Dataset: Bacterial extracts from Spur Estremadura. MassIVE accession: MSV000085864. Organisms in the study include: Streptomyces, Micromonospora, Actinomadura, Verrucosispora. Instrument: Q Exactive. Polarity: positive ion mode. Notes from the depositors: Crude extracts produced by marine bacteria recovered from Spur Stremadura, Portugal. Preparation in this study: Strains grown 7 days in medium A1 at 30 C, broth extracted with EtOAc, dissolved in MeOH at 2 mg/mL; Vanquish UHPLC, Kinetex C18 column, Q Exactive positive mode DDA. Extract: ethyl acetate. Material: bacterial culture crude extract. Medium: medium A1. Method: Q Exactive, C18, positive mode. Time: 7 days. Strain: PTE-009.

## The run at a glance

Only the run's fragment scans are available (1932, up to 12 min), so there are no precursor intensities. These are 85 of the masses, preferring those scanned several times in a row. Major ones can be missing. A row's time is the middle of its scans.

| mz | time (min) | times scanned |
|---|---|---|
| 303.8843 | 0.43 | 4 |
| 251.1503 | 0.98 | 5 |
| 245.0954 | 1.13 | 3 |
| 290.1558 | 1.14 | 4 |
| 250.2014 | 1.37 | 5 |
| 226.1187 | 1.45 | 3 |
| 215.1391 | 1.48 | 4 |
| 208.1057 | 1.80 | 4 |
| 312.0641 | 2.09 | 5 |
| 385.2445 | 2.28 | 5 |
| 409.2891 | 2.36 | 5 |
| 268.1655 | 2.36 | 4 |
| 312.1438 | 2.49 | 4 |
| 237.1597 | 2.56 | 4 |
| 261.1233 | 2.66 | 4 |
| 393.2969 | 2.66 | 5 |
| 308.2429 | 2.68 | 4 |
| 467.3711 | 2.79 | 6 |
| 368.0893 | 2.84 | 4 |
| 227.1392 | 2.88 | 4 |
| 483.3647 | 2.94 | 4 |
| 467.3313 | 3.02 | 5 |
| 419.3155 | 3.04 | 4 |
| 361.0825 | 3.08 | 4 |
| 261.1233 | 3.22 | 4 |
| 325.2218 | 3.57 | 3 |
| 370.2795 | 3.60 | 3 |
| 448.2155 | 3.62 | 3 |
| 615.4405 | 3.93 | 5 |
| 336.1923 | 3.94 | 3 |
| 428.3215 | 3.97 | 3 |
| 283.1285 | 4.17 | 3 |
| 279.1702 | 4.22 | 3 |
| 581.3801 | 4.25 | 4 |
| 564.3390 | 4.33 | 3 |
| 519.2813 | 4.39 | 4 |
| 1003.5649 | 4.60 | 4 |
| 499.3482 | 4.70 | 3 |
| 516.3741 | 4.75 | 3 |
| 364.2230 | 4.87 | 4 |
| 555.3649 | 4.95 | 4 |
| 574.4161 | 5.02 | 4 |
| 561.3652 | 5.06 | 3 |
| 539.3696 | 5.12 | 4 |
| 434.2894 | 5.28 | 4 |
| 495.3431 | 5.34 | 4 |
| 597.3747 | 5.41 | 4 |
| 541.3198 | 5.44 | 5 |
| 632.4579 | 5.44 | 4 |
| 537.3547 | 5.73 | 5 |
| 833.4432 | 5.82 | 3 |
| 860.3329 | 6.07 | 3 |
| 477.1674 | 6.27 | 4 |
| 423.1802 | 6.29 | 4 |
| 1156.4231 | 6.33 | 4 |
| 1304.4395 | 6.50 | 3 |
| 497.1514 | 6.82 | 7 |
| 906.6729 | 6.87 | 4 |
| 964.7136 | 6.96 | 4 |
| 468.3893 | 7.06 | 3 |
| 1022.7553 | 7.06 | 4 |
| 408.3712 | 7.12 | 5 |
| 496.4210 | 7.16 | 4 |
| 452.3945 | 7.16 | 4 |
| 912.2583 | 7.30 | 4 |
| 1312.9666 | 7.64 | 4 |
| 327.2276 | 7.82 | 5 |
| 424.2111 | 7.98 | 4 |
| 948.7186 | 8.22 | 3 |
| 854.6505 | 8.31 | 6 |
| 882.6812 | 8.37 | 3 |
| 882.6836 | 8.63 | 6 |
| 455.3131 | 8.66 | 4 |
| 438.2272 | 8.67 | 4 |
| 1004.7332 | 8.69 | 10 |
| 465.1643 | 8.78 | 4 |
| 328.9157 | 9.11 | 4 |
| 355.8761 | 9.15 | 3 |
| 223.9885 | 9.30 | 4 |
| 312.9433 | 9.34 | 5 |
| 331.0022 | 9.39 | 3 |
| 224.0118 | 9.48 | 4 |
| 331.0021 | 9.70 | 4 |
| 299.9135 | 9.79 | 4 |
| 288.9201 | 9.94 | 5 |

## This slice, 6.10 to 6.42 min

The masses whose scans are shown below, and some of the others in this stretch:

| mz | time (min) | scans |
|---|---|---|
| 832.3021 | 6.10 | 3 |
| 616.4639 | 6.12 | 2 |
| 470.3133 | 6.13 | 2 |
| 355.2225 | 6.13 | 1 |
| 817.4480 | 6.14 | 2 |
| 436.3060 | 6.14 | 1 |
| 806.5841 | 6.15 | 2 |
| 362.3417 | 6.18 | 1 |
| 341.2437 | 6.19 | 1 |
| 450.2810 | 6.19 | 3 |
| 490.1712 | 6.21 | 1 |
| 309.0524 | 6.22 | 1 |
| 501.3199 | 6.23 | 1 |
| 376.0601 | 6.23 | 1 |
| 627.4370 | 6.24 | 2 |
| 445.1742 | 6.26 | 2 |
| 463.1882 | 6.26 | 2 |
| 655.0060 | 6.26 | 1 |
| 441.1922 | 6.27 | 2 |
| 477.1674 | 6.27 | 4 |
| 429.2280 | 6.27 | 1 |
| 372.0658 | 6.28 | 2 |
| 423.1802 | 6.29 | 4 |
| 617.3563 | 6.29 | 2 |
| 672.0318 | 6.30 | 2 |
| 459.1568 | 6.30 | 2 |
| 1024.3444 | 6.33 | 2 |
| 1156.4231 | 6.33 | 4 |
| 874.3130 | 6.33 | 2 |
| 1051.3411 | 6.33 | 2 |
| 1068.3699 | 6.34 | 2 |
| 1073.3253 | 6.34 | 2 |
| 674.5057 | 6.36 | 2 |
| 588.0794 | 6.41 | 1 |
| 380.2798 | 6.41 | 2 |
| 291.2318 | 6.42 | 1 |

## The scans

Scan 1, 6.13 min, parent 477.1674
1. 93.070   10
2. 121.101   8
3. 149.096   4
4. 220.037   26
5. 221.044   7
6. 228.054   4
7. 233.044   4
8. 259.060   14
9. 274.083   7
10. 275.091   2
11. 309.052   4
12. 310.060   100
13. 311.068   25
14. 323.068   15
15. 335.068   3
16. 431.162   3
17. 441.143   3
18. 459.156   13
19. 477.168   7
Candidate ion formulas, none certain: C26H25N2O7+ 0.37. Neutral losses: H2O to 459.156.

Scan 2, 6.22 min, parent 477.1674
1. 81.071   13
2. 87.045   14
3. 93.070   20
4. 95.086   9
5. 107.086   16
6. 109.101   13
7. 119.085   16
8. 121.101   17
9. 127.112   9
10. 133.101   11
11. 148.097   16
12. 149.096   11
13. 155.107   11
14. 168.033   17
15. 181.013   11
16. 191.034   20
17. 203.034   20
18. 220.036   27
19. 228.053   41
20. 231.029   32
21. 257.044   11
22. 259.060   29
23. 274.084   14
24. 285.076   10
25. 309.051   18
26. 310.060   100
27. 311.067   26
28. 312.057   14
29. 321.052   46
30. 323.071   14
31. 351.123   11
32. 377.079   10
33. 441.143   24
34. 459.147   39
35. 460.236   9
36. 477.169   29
Neutral losses: 2 H2O to 441.143. Fragments with one fitting formula: 148.097 C6H14NO3+, 87.045 C4H7O2+, 81.071 C6H9+.

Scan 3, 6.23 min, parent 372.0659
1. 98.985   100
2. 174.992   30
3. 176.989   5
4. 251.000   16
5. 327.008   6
Candidate ion formulas, none certain: C15H19NO6PS+ 0.22.

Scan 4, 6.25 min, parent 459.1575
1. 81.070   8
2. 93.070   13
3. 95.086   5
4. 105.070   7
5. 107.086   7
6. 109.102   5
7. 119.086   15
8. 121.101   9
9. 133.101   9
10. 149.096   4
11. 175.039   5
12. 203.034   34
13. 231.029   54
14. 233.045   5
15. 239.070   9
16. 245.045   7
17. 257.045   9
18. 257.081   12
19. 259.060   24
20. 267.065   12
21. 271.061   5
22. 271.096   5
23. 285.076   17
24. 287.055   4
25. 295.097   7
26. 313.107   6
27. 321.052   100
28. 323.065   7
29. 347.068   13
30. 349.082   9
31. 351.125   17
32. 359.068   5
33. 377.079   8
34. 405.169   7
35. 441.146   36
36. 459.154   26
Candidate ion formulas, none certain: C24H28O7P+ 0.72; C26H23N2O6+ 0.13. Assuming C24H28O7P+: peaks explained: 441.146 C24H26O6P+, 377.079 C18H18O7P+, 359.068 C18H16O6P+, 349.082 C17H18O6P+, 347.068 C17H16O6P+, 323.065 C15H16O6P+, 321.052 C15H14O6P+, 149.096 C10H13O+, 133.101 C10H13+, 121.101 C9H13+, 119.086 C9H11+, 109.102 C8H13+, 107.086 C8H11+, 105.070 C8H9+, 95.086 C7H11+, 93.070 C7H9+, 81.070 C6H9+. Neutral losses: H2O to 441.146.

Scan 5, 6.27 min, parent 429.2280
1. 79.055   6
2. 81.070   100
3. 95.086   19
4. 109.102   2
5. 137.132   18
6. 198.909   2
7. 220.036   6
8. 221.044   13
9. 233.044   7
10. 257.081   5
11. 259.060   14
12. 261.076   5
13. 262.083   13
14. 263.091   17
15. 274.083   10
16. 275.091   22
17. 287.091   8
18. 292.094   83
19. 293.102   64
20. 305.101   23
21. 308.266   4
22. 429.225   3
Candidate ion formulas, none certain: C25H33O6+ 0.75; C26H29N4O2+ 0.19. Assuming C25H33O6+: assigned product ions: 305.101 C16H17O6+, 293.102 C15H17O6+, 287.091 C16H15O5+, 275.091 C15H15O5+, 263.091 C14H15O5+, 261.076 C14H13O5+, 259.060 C14H11O5+, 257.081 C15H13O4+, 233.044 C12H9O5+, 221.044 C11H9O5+, 137.132 C10H17+, 95.086 C7H11+, 81.070 C6H9+, 79.055 C6H7+.

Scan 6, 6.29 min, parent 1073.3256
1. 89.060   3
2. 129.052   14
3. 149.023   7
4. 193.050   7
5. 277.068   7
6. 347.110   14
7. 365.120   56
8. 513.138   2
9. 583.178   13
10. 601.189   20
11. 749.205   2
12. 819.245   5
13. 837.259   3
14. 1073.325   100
Likely Cochphthester G, O=C(OCCOCCO)c1ccccc1C(=O)OCCOCCOC(=O)c1ccccc1C(=O)OCCOCCOC(=O)c1ccccc1C(=O)OCCOCCOC(=O)c1ccccc1C(=O)OCCOCCO (C52H58O23, [M+Na]+). Class: Benzene and substituted derivatives.
Peaks: 1073.325 precursor | 149.023 C8H5O3+ | 129.052 C4H10NaO3+ | 89.060 C4H9O2+ (piece *CCOCCO)
Structure candidates for C52H58O23 [M+Na]+, most likely first: Cochphthester G, O=C(OCCOCCO)c1ccccc1C(=O)OCCOCCOC(=O)c1ccccc1C(=O)OCCOCCOC(=O)c1ccccc1C(=O)OCCOCCOC(=O)c1ccccc1C(=O)OCCOCCO 0.74 | something else 0.26

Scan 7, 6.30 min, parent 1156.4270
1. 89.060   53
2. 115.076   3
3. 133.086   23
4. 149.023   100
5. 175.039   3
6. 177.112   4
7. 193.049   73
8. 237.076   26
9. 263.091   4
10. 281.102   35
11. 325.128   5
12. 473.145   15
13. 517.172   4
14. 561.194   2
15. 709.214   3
Likely formula C56H66O25 ([M+NH4]+, ion C56H70NO25+). Class: Benzene and substituted derivatives.
Peaks: 325.128 C16H21O7+ | 281.102 C14H17O6+ | 237.076 C12H13O5+ | 193.049 C10H9O4+ | 177.112 C8H17O4+ | 149.023 C8H5O3+ | 133.086 C6H13O3+ | 89.060 C4H9O2+
Structure candidates for C56H66O25 [M+NH4]+, most likely first: O=C(OCCOCCO)c1ccccc1C(=O)OCCOCCOC(=O)c1ccccc1C(=O)OCCOCCOC(=O)c1ccccc1C(=O)OCCOCCOC(=O)c1ccccc1C(=O)OCCOCCOCCOCCO (in silico) 0.14 | O=C(OCCOCCOCCO)c1ccccc1C(=O)OCCOCCOC(=O)c1ccccc1C(=O)OCCOCCOC(=O)c1ccccc1C(=O)OCCOCCOC(=O)c1ccccc1C(=O)OCCOCCOCCO (in silico) 0.05 | O=C(O)c1ccccc1C(=O)OCCOCCOCCOC(=O)c1ccccc1C(=O)OCCOCCOCCOC(=O)c1ccccc1C(=O)OCCOCCOCCOC(=O)c1ccccc1C(=O)OCCOCCOCCO (in silico) 0.03 | something else 0.78

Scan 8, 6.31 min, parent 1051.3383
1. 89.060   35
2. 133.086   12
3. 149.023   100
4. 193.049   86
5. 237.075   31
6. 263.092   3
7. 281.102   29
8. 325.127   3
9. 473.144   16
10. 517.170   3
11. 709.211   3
Elutes with scan 6, and the two masses fit one molecule, C52H58O23, as [M+Na]+ there and [M+H]+ here. The ion is then C52H59O23+.
Peaks: 281.102 C14H17O6+ | 237.075 C12H13O5+ | 193.049 C10H9O4+ | 149.023 C8H5O3+ | 133.086 C6H13O3+ | 89.060 C4H9O2+
Structure candidates for C52H58O23 [M+H]+, most likely first: Cochphthester G, O=C(OCCOCCO)c1ccccc1C(=O)OCCOCCOC(=O)c1ccccc1C(=O)OCCOCCOC(=O)c1ccccc1C(=O)OCCOCCOC(=O)c1ccccc1C(=O)OCCOCCO 0.16 | O=C(OCCO)c1ccccc1C(=O)OCCOCCOC(=O)c1ccccc1C(=O)OCCOCCOC(=O)c1ccccc1C(=O)OCCOCCOC(=O)c1ccccc1C(=O)OCCOCCOCCO (in silico) 0.06 | O=C(O)c1ccccc1C(=O)OCCOCCOCCOCCOC(=O)c1ccccc1C(=O)OCCOCCOC(=O)c1ccccc1C(=O)OCCOCCOCCOCCOC(=O)c1ccccc1C(=O)O (in silico) 0.03 | something else 0.75

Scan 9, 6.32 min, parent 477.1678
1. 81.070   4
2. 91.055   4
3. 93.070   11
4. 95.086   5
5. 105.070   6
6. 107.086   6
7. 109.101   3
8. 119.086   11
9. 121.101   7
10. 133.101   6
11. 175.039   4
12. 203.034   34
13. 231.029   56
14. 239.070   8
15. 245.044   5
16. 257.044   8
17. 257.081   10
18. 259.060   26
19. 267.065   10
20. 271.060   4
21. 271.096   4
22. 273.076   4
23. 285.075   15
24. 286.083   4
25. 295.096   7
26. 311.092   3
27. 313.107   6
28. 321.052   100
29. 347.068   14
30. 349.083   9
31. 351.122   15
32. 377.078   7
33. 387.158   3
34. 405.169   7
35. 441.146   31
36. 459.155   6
Candidate ion formulas, none certain: C31H25O5+ 0.41; C24H30O8P+ 0.40; C26H25N2O7+ 0.11. Neutral losses: 2 H2O to 441.146.

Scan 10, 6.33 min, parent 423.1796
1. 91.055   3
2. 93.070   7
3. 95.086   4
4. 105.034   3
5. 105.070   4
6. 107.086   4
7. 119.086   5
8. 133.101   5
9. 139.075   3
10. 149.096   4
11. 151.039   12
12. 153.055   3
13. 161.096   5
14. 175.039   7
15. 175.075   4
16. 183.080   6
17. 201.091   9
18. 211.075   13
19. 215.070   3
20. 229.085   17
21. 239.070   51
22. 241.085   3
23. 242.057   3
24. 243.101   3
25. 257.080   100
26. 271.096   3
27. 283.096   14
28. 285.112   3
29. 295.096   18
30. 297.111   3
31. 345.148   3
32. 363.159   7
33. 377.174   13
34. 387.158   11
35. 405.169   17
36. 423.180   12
Composition C25H27O6+; not identified further.
Peaks: 423.180 precursor | 405.169 C25H25O5+ (H2O lost) | 387.158 C25H23O4+ (2 H2O lost) | 377.174 C24H25O4+ (CH2O2 lost) | 363.159 C23H23O4+ (C2H4O2 lost) | 295.096 C18H15O4+ (C7H12O2 lost) | 283.096 C17H15O4+ (C8H12O2 lost) | 257.080 C15H13O4+ (C10H14O2 lost) | 239.070 C15H11O3+ (C10H16O3 lost) | 229.085 C14H13O3+ (C11H14O3 lost) | 211.075 C14H11O2+ | 201.091 C13H13O2+ | 183.080 C13H11O+ | 175.039 C10H7O3+ | 161.096 C11H13O+ | 151.039 C8H7O3+ | 149.096 C10H13O+ | 133.101 C10H13+ | 119.086 C9H11+ | 107.086 C8H11+ | 95.086 C7H11+ | 93.070 C7H9+

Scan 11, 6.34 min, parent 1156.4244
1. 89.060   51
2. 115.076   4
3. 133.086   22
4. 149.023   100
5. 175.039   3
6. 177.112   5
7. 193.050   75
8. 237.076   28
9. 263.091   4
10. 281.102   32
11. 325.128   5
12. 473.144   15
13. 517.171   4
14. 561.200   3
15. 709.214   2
Likely formula C56H66O25 ([M+NH4]+, ion C56H70NO25+).
Peaks: 325.128 C16H21O7+ | 281.102 C14H17O6+ | 237.076 C12H13O5+ | 193.050 C10H9O4+ | 177.112 C8H17O4+ | 149.023 C8H5O3+ | 133.086 C6H13O3+ | 89.060 C4H9O2+
Structure candidates for C56H66O25 [M+NH4]+, most likely first: O=C(OCCOCCO)c1ccccc1C(=O)OCCOCCOC(=O)c1ccccc1C(=O)OCCOCCOC(=O)c1ccccc1C(=O)OCCOCCOC(=O)c1ccccc1C(=O)OCCOCCOCCOCCO (in silico) 0.14 | O=C(OCCOCCOCCO)c1ccccc1C(=O)OCCOCCOC(=O)c1ccccc1C(=O)OCCOCCOC(=O)c1ccccc1C(=O)OCCOCCOC(=O)c1ccccc1C(=O)OCCOCCOCCO (in silico) 0.05 | O=C(O)c1ccccc1C(=O)OCCOCCOCCOC(=O)c1ccccc1C(=O)OCCOCCOCCOC(=O)c1ccccc1C(=O)OCCOCCOCCOC(=O)c1ccccc1C(=O)OCCOCCOCCO (in silico) 0.03 | something else 0.78

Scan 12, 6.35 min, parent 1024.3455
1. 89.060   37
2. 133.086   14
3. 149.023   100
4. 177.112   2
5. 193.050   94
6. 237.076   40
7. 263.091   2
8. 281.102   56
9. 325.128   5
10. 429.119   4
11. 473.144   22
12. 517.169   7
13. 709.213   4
Likely formula C50H54O22 ([M+NH4]+, ion C50H58NO22+).
Peaks: 325.128 C16H21O7+ | 281.102 C14H17O6+ | 237.076 C12H13O5+ | 193.050 C10H9O4+ | 149.023 C8H5O3+ | 133.086 C6H13O3+ | 89.060 C4H9O2+
Structure candidates for C50H54O22 [M+NH4]+, most likely first: O=C(OCCO)c1ccccc1C(=O)OCCOCCOC(=O)c1ccccc1C(=O)OCCOCCOC(=O)c1ccccc1C(=O)OCCOCCOC(=O)c1ccccc1C(=O)OCCOCCO (in silico) 0.06 | O=C(O)c1ccccc1C(=O)OCCOCCOC(=O)c1ccccc1C(=O)OCCOCCOC(=O)c1ccccc1C(=O)OCCOCCOC(=O)c1ccccc1C(=O)OCCOCCOCCO (in silico) 0.06 | something else 0.88

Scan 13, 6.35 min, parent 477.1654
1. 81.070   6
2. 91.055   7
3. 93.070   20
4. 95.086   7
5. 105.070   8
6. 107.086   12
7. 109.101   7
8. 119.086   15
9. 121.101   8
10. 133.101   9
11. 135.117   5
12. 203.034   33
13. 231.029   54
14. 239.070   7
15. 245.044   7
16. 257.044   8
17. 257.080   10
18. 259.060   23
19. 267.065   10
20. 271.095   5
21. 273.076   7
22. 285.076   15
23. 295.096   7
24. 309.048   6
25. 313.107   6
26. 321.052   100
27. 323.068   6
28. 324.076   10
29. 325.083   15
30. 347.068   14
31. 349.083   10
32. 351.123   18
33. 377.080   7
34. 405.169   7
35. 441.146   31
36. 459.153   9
Candidate ion formulas, none certain: C26H25N2O7+ 0.19; C19H30N2O10P+ 0.10. Neutral losses: 2 H2O to 441.146.

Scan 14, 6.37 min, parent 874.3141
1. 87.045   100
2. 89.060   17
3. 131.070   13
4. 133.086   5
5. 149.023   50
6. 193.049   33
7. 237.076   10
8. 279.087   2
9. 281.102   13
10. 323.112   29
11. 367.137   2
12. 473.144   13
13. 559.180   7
Likely formula C42H48O19 ([M+NH4]+, ion C42H52NO19+).
Peaks: 559.180 C28H31O12+ | 323.112 C16H19O7+ | 281.102 C14H17O6+ | 237.076 C12H13O5+ | 193.049 C10H9O4+ | 149.023 C8H5O3+ | 133.086 C6H13O3+ | 131.070 C6H11O3+ | 89.060 C4H9O2+ | 87.045 C4H7O2+
Structure candidates for C42H48O19 [M+NH4]+, most likely first: CC(=O)OCCOCCOC(=O)c1ccccc1C(=O)OCCOCCOC(=O)c1ccccc1C(=O)OCCOCCOC(=O)c1ccccc1C(=O)OCCOCCO (in silico) 0.15 | CC(=O)OCCOCCOCCOC(=O)c1ccccc1C(=O)OCCOCCOC(=O)c1ccccc1C(=O)OCCOCCOC(=O)c1ccccc1C(=O)OCCO (in silico) 0.03 | something else 0.82

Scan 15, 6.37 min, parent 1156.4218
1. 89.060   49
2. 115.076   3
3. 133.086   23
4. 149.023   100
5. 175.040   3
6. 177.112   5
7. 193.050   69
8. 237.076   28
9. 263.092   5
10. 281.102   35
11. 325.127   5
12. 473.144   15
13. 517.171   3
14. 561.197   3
Likely formula C56H66O25 ([M+NH4]+, ion C56H70NO25+). Class: Benzene and substituted derivatives.
Peaks: 281.102 C14H17O6+ | 263.092 C14H15O5+ | 237.076 C12H13O5+ | 193.050 C10H9O4+ | 177.112 C8H17O4+ | 149.023 C8H5O3+ | 133.086 C6H13O3+ | 89.060 C4H9O2+
Structure candidates for C56H66O25 [M+NH4]+, most likely first: O=C(OCCOCCO)c1ccccc1C(=O)OCCOCCOC(=O)c1ccccc1C(=O)OCCOCCOC(=O)c1ccccc1C(=O)OCCOCCOC(=O)c1ccccc1C(=O)OCCOCCOCCOCCO (in silico) 0.14 | O=C(OCCOCCOCCO)c1ccccc1C(=O)OCCOCCOC(=O)c1ccccc1C(=O)OCCOCCOC(=O)c1ccccc1C(=O)OCCOCCOC(=O)c1ccccc1C(=O)OCCOCCOCCO (in silico) 0.05 | O=C(O)c1ccccc1C(=O)OCCOCCOCCOC(=O)c1ccccc1C(=O)OCCOCCOCCOC(=O)c1ccccc1C(=O)OCCOCCOCCOC(=O)c1ccccc1C(=O)OCCOCCOCCO (in silico) 0.03 | something else 0.78

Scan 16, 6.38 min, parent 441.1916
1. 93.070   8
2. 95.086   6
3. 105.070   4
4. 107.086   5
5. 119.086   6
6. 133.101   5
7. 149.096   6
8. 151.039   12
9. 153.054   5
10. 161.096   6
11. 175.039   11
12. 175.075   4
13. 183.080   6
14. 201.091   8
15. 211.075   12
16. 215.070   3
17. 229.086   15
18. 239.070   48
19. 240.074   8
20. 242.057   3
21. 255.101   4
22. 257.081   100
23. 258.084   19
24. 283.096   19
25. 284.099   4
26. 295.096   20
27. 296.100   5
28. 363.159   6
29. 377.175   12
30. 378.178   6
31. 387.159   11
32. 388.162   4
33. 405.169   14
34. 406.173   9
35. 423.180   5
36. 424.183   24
Likely formula C25H28O7 ([M+H]+, ion C25H29O7+).
Peaks: 423.180 C25H27O6+ (H2O lost) | 405.169 C25H25O5+ (2 H2O lost) | 387.159 C25H23O4+ (3 H2O lost) | 377.175 C24H25O4+ (CH2O2 + H2O lost) | 363.159 C23H23O4+ (C2H6O3 lost) | 295.096 C18H15O4+ (C7H14O3 lost) | 283.096 C17H15O4+ (C8H14O3 lost) | 257.081 C15H13O4+ (C10H16O3 lost) | 239.070 C15H11O3+ | 229.086 C14H13O3+ | 211.075 C14H11O2+ | 201.091 C13H13O2+ | 183.080 C13H11O+ | 175.075 C11H11O2+ | 175.039 C10H7O3+ | 161.096 C11H13O+ | 153.054 C8H9O3+ | 151.039 C8H7O3+ | 149.096 C10H13O+ | 133.101 C10H13+ | 119.086 C9H11+ | 107.086 C8H11+ | 95.086 C7H11+ | 93.070 C7H9+

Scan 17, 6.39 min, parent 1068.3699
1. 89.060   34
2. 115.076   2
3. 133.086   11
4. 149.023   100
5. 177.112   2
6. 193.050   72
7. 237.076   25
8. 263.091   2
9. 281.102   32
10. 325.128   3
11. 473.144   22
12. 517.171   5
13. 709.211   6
Comes out with scan 6, and together they fit one molecule, C52H58O23, as [M+Na]+ there and [M+NH4]+ here. So this ion is probably C52H62NO23+.
Peaks: 281.102 C14H17O6+ | 237.076 C12H13O5+ | 193.050 C10H9O4+ | 149.023 C8H5O3+ | 133.086 C6H13O3+ | 89.060 C4H9O2+
Structure candidates for C52H58O23 [M+NH4]+, most likely first: Cochphthester G, O=C(OCCOCCO)c1ccccc1C(=O)OCCOCCOC(=O)c1ccccc1C(=O)OCCOCCOC(=O)c1ccccc1C(=O)OCCOCCOC(=O)c1ccccc1C(=O)OCCOCCO 0.14 | O=C(OCCO)c1ccccc1C(=O)OCCOCCOC(=O)c1ccccc1C(=O)OCCOCCOC(=O)c1ccccc1C(=O)OCCOCCOC(=O)c1ccccc1C(=O)OCCOCCOCCO (in silico) 0.04 | something else 0.82

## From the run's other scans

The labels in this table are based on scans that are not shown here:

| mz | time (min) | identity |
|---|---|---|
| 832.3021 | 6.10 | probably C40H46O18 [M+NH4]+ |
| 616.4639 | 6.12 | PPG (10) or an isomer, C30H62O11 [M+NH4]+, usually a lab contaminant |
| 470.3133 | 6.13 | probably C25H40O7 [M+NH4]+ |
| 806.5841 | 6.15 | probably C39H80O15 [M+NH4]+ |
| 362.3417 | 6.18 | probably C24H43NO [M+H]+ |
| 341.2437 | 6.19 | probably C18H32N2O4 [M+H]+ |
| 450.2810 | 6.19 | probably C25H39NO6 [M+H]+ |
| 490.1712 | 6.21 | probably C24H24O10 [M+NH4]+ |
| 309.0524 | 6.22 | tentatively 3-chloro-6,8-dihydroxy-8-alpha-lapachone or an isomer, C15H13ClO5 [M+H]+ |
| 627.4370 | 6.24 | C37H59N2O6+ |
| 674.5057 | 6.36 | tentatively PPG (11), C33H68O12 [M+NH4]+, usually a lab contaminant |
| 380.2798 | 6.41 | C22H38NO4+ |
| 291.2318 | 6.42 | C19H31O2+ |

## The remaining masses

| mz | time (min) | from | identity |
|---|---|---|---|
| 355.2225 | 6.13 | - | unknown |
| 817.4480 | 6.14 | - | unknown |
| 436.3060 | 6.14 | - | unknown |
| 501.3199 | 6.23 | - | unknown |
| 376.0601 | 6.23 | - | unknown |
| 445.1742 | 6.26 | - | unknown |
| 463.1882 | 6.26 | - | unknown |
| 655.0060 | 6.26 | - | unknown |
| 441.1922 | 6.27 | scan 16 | probably C25H28O7 [M+H]+ |
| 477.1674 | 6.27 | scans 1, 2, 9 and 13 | unknown |
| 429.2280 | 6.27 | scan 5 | unknown |
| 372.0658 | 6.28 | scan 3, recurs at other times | unknown (perhaps background, or a peak's tail) |
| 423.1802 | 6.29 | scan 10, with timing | probably [M+H-H2O]+ of the molecule that gives 441.1922 (C25H28O7) |
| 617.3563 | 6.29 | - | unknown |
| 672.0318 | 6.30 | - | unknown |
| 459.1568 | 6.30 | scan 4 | unknown |
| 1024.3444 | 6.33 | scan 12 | probably C50H54O22 [M+NH4]+ |
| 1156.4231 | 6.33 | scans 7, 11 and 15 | probably C56H66O25 [M+NH4]+ |
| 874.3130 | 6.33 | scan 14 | probably C42H48O19 [M+NH4]+ |
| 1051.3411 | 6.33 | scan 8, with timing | probably [M+H]+ of the molecule that gives 1073.3253 (likely Cochphthester G) |
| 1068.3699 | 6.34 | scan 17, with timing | probably [M+NH4]+ of the molecule that gives 1073.3253 (likely Cochphthester G) |
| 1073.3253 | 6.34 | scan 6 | likely Cochphthester G, C52H58O23 [M+Na]+ |
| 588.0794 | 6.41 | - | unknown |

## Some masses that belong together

- At 6.27 min, 2 masses probably come from one molecule, C25H28O7: 441.1922 [M+H]+ and 423.1802 [M+H-H2O]+.
- At 6.34 min, 3 masses probably come from one molecule, likely Cochphthester G (C52H58O23): 1073.3253 [M+Na]+, 1051.3411 [M+H]+ and 1068.3699 [M+NH4]+.